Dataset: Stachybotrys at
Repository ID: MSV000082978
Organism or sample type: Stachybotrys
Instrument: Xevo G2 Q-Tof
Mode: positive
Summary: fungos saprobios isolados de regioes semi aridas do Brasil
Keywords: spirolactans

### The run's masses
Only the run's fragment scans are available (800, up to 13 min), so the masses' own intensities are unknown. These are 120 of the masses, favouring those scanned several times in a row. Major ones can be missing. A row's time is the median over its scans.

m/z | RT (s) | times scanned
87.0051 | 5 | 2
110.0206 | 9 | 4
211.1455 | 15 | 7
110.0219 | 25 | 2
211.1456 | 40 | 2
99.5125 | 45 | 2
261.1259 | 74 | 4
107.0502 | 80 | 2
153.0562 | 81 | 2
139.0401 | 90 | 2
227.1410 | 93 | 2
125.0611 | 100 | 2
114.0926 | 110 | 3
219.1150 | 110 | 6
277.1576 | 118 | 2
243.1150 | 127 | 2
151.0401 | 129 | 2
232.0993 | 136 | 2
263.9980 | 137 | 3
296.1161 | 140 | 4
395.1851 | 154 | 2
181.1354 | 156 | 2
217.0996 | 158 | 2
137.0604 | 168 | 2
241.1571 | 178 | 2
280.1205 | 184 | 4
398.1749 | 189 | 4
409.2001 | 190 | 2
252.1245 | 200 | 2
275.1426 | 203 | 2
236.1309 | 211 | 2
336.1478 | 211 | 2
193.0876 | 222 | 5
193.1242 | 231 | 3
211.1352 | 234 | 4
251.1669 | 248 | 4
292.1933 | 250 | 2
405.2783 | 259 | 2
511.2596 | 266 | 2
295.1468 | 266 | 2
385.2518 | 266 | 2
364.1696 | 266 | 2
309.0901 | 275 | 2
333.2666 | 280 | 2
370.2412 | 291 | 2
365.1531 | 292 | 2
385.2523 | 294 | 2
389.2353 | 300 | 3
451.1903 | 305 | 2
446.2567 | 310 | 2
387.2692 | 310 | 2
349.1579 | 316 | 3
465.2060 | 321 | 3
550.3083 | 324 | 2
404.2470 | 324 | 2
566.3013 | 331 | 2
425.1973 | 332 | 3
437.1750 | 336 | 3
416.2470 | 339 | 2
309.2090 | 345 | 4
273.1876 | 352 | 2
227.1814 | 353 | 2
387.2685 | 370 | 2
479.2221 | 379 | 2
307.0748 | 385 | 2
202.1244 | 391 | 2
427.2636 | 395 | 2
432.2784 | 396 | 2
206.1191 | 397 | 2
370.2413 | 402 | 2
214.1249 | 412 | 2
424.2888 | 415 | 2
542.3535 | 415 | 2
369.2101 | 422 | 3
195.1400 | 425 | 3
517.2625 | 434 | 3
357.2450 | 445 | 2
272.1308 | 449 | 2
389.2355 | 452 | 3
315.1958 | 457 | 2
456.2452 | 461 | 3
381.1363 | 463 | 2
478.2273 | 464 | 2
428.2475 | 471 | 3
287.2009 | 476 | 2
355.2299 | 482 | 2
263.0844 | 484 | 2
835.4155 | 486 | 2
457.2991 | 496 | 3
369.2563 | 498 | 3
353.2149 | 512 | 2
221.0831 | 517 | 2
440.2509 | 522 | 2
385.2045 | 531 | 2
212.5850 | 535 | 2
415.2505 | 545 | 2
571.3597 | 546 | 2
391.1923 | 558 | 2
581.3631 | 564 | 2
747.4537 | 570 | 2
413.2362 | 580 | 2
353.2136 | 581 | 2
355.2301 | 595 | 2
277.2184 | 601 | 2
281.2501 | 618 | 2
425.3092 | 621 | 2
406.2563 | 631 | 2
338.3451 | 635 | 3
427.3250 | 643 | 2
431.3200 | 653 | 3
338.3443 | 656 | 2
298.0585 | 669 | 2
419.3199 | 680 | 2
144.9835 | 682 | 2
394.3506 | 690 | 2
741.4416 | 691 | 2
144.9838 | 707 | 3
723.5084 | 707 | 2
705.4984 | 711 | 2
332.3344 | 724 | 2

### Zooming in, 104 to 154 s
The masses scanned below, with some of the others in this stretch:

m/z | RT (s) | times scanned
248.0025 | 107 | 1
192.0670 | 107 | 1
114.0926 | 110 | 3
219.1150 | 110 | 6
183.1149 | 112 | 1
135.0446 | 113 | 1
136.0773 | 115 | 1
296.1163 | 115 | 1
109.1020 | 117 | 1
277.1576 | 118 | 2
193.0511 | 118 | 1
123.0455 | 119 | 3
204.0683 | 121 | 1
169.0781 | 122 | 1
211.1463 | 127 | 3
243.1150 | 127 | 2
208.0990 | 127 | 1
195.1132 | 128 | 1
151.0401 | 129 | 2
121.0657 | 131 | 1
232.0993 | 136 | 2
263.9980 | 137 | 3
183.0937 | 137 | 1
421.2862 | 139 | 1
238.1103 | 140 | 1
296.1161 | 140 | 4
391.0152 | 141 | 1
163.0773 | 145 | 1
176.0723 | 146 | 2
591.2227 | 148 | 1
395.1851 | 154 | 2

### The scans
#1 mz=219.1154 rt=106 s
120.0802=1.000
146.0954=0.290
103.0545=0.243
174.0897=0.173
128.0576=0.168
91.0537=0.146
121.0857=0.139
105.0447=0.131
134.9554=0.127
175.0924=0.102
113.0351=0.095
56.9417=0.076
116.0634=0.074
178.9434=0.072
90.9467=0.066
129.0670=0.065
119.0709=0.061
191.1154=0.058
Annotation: Likely formula C12H14N2O2 ([M+H]+, ion C12H15N2O2+). Estimated probability 0.82.
Peak assignments: 91.0537 C7H7+ | 103.0545 C8H7+ | 105.0447 C6H5N2+ | 113.0351 C4H5N2O2+ | 120.0802 C8H10N+ | 146.0954 C10H12N+

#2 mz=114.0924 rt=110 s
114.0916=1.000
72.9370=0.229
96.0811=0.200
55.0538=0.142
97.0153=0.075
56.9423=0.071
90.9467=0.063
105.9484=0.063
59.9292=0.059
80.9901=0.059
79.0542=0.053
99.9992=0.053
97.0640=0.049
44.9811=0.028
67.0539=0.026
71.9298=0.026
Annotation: Likely formula C6H11NO ([M+H]+, ion C6H12NO+).

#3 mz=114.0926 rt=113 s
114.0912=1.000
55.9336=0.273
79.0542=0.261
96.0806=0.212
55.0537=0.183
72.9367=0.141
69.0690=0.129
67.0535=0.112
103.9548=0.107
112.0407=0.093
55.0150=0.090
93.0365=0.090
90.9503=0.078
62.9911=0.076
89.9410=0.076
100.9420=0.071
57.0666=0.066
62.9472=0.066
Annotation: Likely formula C6H11NO ([M+H]+, ion C6H12NO+).

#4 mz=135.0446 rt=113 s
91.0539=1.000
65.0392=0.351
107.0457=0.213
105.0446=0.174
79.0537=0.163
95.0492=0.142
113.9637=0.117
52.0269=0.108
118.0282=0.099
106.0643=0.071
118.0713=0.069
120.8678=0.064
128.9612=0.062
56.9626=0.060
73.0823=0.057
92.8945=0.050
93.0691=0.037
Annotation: Best ion formula, uncertain: C8H7O2+. Estimated probability 0.73.
Ranked candidates for C8H6O2 [M+H]+: 0.12 5-ethenylfuro[3,2-b]furan, C=Cc1cc2occc2o1 | 0.05 5-propa-1,2-dienylpyran-2-one, C=C=Cc1ccc(=O)oc1 | 0.83 none of these
Peak assignments: 65.0392 C5H5+ | 79.0537 C6H7+ | 91.0539 C7H7+

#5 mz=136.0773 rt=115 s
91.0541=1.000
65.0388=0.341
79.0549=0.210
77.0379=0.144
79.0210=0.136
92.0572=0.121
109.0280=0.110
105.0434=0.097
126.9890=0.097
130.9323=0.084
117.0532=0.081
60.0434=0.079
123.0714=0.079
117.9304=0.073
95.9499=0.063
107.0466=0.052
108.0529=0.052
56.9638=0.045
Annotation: The ion is C8H10NO+. Possibly formed in the source. Estimated probability 1.00.
Peak assignments: 60.0434 C2H6NO+ | 65.0388 C5H5+ | 77.0379 C6H5+ | 79.0549 C6H7+ | 91.0541 C7H7+

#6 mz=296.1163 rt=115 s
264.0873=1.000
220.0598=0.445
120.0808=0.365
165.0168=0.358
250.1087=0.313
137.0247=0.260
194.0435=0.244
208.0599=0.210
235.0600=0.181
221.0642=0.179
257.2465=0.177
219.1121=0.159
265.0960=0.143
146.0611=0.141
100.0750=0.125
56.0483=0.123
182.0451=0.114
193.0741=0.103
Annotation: Likely formula C14H17NO6 ([M+H]+, ion C14H18NO6+). Estimated probability 0.84.
Peak assignments: 56.0483 C3H6N+ | 100.0750 C5H10NO+ | 120.0808 C8H10N+ | 165.0168 C8H5O4+ | 182.0451 C8H8NO4+ | 193.0741 C10H11NO3+• | 194.0435 C9H8NO4+ | 208.0599 C10H10NO4+ | 220.0598 C11H10NO4+ | 235.0600 C12H11O5+ | 264.0873 C13H14NO5+

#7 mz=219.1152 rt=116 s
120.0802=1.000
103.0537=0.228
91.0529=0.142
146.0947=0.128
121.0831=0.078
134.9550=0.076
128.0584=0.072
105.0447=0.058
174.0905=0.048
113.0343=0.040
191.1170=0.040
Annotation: Likely formula C12H14N2O2 ([M+H]+, ion C12H15N2O2+). Estimated probability 0.97.
Ranked candidates for C12H14N2O2 [M+H]+: 0.45 Cyclo(L-Phe-Ala), CC1NC(=O)C(Cc2ccccc2)NC1=O | 0.55 none of these
Peak assignments: 91.0529 C7H7+ | 103.0537 C8H7+ | 105.0447 C6H5N2+ | 120.0802 C8H10N+ | 174.0905 C11H12NO+

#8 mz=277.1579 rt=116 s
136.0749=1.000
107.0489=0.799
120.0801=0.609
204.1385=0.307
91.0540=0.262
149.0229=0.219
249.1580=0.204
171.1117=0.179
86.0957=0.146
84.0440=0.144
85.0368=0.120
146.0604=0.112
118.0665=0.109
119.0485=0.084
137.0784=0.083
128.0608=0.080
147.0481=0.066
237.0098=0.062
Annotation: The ion is C15H21N2O3+. Estimated probability 0.99. Class: Carboxylic acids and derivatives.
Peak assignments: 84.0440 C4H6NO+ | 86.0957 C5H12N+ | 91.0540 C7H7+ | 107.0489 C7H7O+ | 119.0485 C8H7O+ | 120.0801 C8H10N+ | 136.0749 C8H10NO+ | 146.0604 C9H8NO+ | 149.0229 C8H5O3+ | 171.1117 C8H15N2O2+ | 204.1385 C13H18NO+ | 249.1580 C14H21N2O2+

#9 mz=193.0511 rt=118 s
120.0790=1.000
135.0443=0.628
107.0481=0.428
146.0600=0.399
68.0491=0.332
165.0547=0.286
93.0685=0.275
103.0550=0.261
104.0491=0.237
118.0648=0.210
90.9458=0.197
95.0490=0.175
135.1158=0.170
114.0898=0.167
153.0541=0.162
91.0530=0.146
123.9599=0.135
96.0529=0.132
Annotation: Losses from the precursor: CO to 165.0547, C3H2O3 to 107.0481. By mass alone: 118.0648 C8H8N+, 104.0491 C7H6N+, 103.0550 C8H7+.

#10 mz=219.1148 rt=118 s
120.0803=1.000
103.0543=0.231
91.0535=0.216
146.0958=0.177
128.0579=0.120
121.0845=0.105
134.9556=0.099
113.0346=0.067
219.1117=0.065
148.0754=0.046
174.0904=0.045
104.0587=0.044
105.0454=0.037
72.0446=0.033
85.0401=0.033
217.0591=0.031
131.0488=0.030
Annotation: Likely formula C12H14N2O2 ([M+H]+, ion C12H15N2O2+). Estimated probability 0.96.
Ranked candidates for C12H14N2O2 [M+H]+: 0.45 Cyclo(L-Phe-Ala), CC1NC(=O)C(Cc2ccccc2)NC1=O | 0.55 none of these
Peak assignments: 91.0535 C7H7+ | 103.0543 C8H7+ | 113.0346 C4H5N2O2+ | 120.0803 C8H10N+ | 146.0958 C10H12N+ | 148.0754 C9H10NO+ | 174.0904 C11H12NO+ | 219.1117 C12H15N2O2+ (precursor)

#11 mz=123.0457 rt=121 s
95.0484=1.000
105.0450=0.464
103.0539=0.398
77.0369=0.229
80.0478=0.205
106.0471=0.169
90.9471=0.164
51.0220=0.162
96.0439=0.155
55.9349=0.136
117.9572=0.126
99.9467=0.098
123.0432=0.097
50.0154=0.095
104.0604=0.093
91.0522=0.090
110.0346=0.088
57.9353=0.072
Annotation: Likely formula C7H6O2 ([M+H]+, ion C7H7O2+). Much of the strong signal is not assigned to this ion.

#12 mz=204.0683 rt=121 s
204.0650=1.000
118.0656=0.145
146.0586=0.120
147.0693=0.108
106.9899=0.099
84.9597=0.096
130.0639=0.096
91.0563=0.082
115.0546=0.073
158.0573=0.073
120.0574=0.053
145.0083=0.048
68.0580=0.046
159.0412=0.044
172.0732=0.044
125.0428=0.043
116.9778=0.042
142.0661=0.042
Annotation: Likely formula C11H9NO3 ([M+H]+, ion C11H10NO3+).

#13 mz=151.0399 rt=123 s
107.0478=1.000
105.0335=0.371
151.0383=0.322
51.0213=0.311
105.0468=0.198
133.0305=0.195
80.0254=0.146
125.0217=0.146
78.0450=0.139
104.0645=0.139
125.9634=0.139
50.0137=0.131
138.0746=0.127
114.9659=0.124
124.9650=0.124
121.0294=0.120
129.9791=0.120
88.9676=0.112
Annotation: Best ion formula, uncertain: C8H7O3+. A better scan would help confirm this.

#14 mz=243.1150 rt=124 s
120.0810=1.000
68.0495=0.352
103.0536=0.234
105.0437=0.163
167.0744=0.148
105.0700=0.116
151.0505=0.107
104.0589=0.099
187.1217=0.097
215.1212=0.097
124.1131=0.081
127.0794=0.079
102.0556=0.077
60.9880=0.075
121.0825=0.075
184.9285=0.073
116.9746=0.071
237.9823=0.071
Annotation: Likely formula C14H14N2O2 ([M+H]+, ion C14H15N2O2+). Estimated probability 0.91.
Ranked candidates for C14H14N2O2 [M+H]+: 0.14 cyclo(6,7-en-Pro-Phe), O=C1NC(Cc2ccccc2)C(=O)N2CCC=C12 | 0.86 none of these
Peak assignments: 68.0495 C4H6N+ | 102.0556 C4H8NO2+ | 103.0536 C8H7+ | 105.0437 C6H5N2+ | 105.0700 C8H9+ | 120.0810 C8H10N+ | 151.0505 C7H7N2O2+ | 187.1217 C12H15N2+

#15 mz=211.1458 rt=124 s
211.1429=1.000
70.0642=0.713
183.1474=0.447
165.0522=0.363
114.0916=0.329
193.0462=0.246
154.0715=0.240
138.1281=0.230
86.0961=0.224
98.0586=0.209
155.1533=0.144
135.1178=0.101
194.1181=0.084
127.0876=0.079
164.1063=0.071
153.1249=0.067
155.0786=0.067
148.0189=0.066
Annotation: Tentatively Cyclo(proline-leucine), CC(C)CC1NC(=O)C2CCCN2C1=O or a related isomer (C11H18N2O2, [M+H]+). Estimated probability 0.61.
Peak assignments: 70.0642 C4H8N+ | 86.0961 C5H12N+ | 114.0916 C6H12NO+ | 138.1281 C9H16N+ | 155.1533 C9H19N2+ | 164.1063 C10H14NO+ | 194.1181 C11H16NO2+ | 211.1429 C11H19N2O2+ (precursor)

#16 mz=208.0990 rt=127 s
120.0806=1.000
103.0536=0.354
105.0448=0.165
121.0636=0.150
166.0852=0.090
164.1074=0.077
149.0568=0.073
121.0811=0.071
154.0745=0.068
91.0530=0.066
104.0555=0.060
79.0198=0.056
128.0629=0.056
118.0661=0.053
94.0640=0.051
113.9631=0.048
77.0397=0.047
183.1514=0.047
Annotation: Likely formula C11H13NO3 ([M+H]+, ion C11H14NO3+). Estimated probability 0.99. Class: Carboxylic acids and derivatives.
Ranked candidates for C11H13NO3 [M+H]+: 0.25 N-acetylphenylalanine, CC(=O)NC(Cc1ccccc1)C(=O)O | 0.75 none of these
Peak assignments: 91.0530 C7H7+ | 94.0640 C6H8N+ | 103.0536 C8H7+ | 120.0806 C8H10N+ | 121.0636 C8H9O+ | 164.1074 C10H14NO+ | 166.0852 C9H12NO2+

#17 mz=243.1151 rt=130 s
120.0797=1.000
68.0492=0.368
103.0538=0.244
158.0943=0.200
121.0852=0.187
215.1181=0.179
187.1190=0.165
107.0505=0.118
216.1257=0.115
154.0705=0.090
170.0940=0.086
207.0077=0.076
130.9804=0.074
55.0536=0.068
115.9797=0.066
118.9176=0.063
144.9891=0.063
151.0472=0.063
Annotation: Likely formula C14H14N2O2 ([M+H]+, ion C14H15N2O2+). Estimated probability 0.85.
Peak assignments: 55.0536 C4H7+ | 68.0492 C4H6N+ | 103.0538 C8H7+ | 120.0797 C8H10N+ | 215.1181 C13H15N2O+

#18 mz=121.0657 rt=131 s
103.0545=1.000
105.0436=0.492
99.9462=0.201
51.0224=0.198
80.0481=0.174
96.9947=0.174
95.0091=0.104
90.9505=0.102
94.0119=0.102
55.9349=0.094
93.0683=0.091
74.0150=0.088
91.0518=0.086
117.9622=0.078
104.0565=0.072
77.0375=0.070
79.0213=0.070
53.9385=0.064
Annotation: The ion is C8H9O+. Much of the strong signal is not assigned to this ion.

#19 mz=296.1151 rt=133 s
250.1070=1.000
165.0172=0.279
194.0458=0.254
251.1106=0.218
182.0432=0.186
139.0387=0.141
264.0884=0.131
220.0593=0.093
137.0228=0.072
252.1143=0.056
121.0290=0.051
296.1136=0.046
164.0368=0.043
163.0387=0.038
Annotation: Likely formula C14H17NO6 ([M+H]+, ion C14H18NO6+). Estimated probability 0.96.
Peak assignments: 121.0290 C7H5O2+ | 137.0228 C7H5O3+ | 139.0387 C7H7O3+ | 165.0172 C8H5O4+ | 182.0432 C8H8NO4+ | 220.0593 C11H10NO4+ | 250.1070 C13H16NO4+ | 296.1136 C14H18NO6+ (precursor)

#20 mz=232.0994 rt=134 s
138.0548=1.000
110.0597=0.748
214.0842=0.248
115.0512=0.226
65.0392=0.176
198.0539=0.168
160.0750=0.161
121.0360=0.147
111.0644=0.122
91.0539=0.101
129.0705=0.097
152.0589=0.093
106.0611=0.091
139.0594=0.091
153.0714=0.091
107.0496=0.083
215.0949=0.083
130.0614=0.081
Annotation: Likely formula C13H13NO3 ([M+H]+, ion C13H14NO3+). Estimated probability 0.76.
Peak assignments: 65.0392 C5H5+ | 91.0539 C7H7+ | 107.0496 C7H7O+ | 110.0597 C6H8NO+ | 129.0705 C10H9+ | 138.0548 C7H8NO2+ | 160.0750 C10H10NO+ | 198.0539 C12H8NO2+

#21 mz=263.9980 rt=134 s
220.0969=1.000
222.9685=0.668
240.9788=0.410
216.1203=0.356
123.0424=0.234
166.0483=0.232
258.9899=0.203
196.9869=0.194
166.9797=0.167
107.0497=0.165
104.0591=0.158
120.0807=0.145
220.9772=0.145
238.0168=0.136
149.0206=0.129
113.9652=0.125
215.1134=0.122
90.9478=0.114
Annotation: No annotation.

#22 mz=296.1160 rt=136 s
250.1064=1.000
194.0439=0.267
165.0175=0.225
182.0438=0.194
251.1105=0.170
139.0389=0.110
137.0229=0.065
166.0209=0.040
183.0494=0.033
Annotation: Likely formula C14H17NO6 ([M+H]+, ion C14H18NO6+). Estimated probability 0.99.
Peak assignments: 137.0229 C7H5O3+ | 139.0389 C7H7O3+ | 165.0175 C8H5O4+ | 182.0438 C8H8NO4+ | 194.0439 C9H8NO4+ | 250.1064 C13H16NO4+

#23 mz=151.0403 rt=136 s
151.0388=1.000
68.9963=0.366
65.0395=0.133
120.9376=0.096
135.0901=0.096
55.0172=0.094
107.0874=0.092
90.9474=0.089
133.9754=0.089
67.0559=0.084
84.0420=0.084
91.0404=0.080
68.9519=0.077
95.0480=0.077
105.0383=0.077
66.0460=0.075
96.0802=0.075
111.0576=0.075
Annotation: Likely formula C8H6O3 ([M+H]+, ion C8H7O3+).

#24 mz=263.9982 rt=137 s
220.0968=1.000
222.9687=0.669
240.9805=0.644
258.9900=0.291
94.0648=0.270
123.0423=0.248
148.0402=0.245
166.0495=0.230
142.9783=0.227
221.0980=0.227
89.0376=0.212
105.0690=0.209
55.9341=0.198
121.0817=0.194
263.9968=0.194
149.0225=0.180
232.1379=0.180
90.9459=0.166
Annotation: Not annotated.

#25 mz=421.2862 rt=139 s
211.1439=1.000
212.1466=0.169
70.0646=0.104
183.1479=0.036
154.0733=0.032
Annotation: The ion is C22H37N4O4+. Estimated probability 1.00.
Peak assignments: 70.0646 C4H8N+ | 211.1439 C11H19N2O2+

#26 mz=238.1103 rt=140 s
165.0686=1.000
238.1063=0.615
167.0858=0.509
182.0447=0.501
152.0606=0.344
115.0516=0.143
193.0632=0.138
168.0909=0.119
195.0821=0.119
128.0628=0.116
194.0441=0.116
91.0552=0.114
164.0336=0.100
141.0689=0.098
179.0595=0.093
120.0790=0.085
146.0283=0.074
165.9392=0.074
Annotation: Losses from the precursor: C4H8 to 182.0447.

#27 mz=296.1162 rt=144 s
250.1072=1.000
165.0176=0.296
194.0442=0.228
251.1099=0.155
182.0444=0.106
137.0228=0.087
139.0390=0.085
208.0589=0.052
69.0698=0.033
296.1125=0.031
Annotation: Likely formula C14H17NO6 ([M+H]+, ion C14H18NO6+). Estimated probability 0.99.
Peak assignments: 137.0228 C7H5O3+ | 139.0390 C7H7O3+ | 165.0176 C8H5O4+ | 182.0444 C8H8NO4+ | 194.0442 C9H8NO4+ | 208.0589 C10H10NO4+ | 250.1072 C13H16NO4+ | 296.1125 C14H18NO6+ (precursor)

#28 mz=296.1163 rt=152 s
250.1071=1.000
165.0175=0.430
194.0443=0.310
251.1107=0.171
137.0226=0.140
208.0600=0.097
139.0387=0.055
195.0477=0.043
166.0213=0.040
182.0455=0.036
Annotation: Likely formula C14H17NO6 ([M+H]+, ion C14H18NO6+). Estimated probability 0.99. Class: Carboxylic acids and derivatives.
Peak assignments: 137.0226 C7H5O3+ | 139.0387 C7H7O3+ | 165.0175 C8H5O4+ | 194.0443 C9H8NO4+ | 208.0600 C10H10NO4+ | 250.1071 C13H16NO4+

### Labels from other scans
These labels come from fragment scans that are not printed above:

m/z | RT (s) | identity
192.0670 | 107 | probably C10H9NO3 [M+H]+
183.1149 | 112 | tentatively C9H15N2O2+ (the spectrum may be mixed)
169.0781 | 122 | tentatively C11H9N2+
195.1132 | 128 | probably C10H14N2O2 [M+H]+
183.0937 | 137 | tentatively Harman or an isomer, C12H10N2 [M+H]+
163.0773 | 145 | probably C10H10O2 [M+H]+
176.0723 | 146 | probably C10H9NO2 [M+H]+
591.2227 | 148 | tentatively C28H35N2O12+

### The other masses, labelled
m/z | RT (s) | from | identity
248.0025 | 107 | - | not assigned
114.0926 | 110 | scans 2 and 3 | probably C6H11NO [M+H]+
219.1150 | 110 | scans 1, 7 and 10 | probably C12H14N2O2 [M+H]+
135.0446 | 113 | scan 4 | tentatively C8H7O2+
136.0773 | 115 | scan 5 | C8H10NO+
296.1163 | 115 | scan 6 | probably C14H17NO6 [M+H]+
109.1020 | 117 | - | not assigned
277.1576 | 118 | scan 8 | C15H21N2O3+
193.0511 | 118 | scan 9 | not assigned
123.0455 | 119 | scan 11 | probably C7H6O2 [M+H]+ (the spectrum may be mixed)
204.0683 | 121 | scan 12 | probably C11H9NO3 [M+H]+
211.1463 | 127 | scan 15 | tentatively Cyclo(proline-leucine) or an isomer, C11H18N2O2 [M+H]+
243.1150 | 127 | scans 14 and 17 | probably C14H14N2O2 [M+H]+
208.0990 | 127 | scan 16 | probably C11H13NO3 [M+H]+
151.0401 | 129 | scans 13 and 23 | probably C8H6O3 [M+H]+
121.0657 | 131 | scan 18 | probably C8H9O+ (the spectrum may be mixed)
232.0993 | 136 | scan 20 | probably C13H13NO3 [M+H]+
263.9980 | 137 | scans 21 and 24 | not assigned
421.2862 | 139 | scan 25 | C22H37N4O4+
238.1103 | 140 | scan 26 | not assigned
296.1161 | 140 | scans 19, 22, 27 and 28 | probably C14H17NO6 [M+H]+
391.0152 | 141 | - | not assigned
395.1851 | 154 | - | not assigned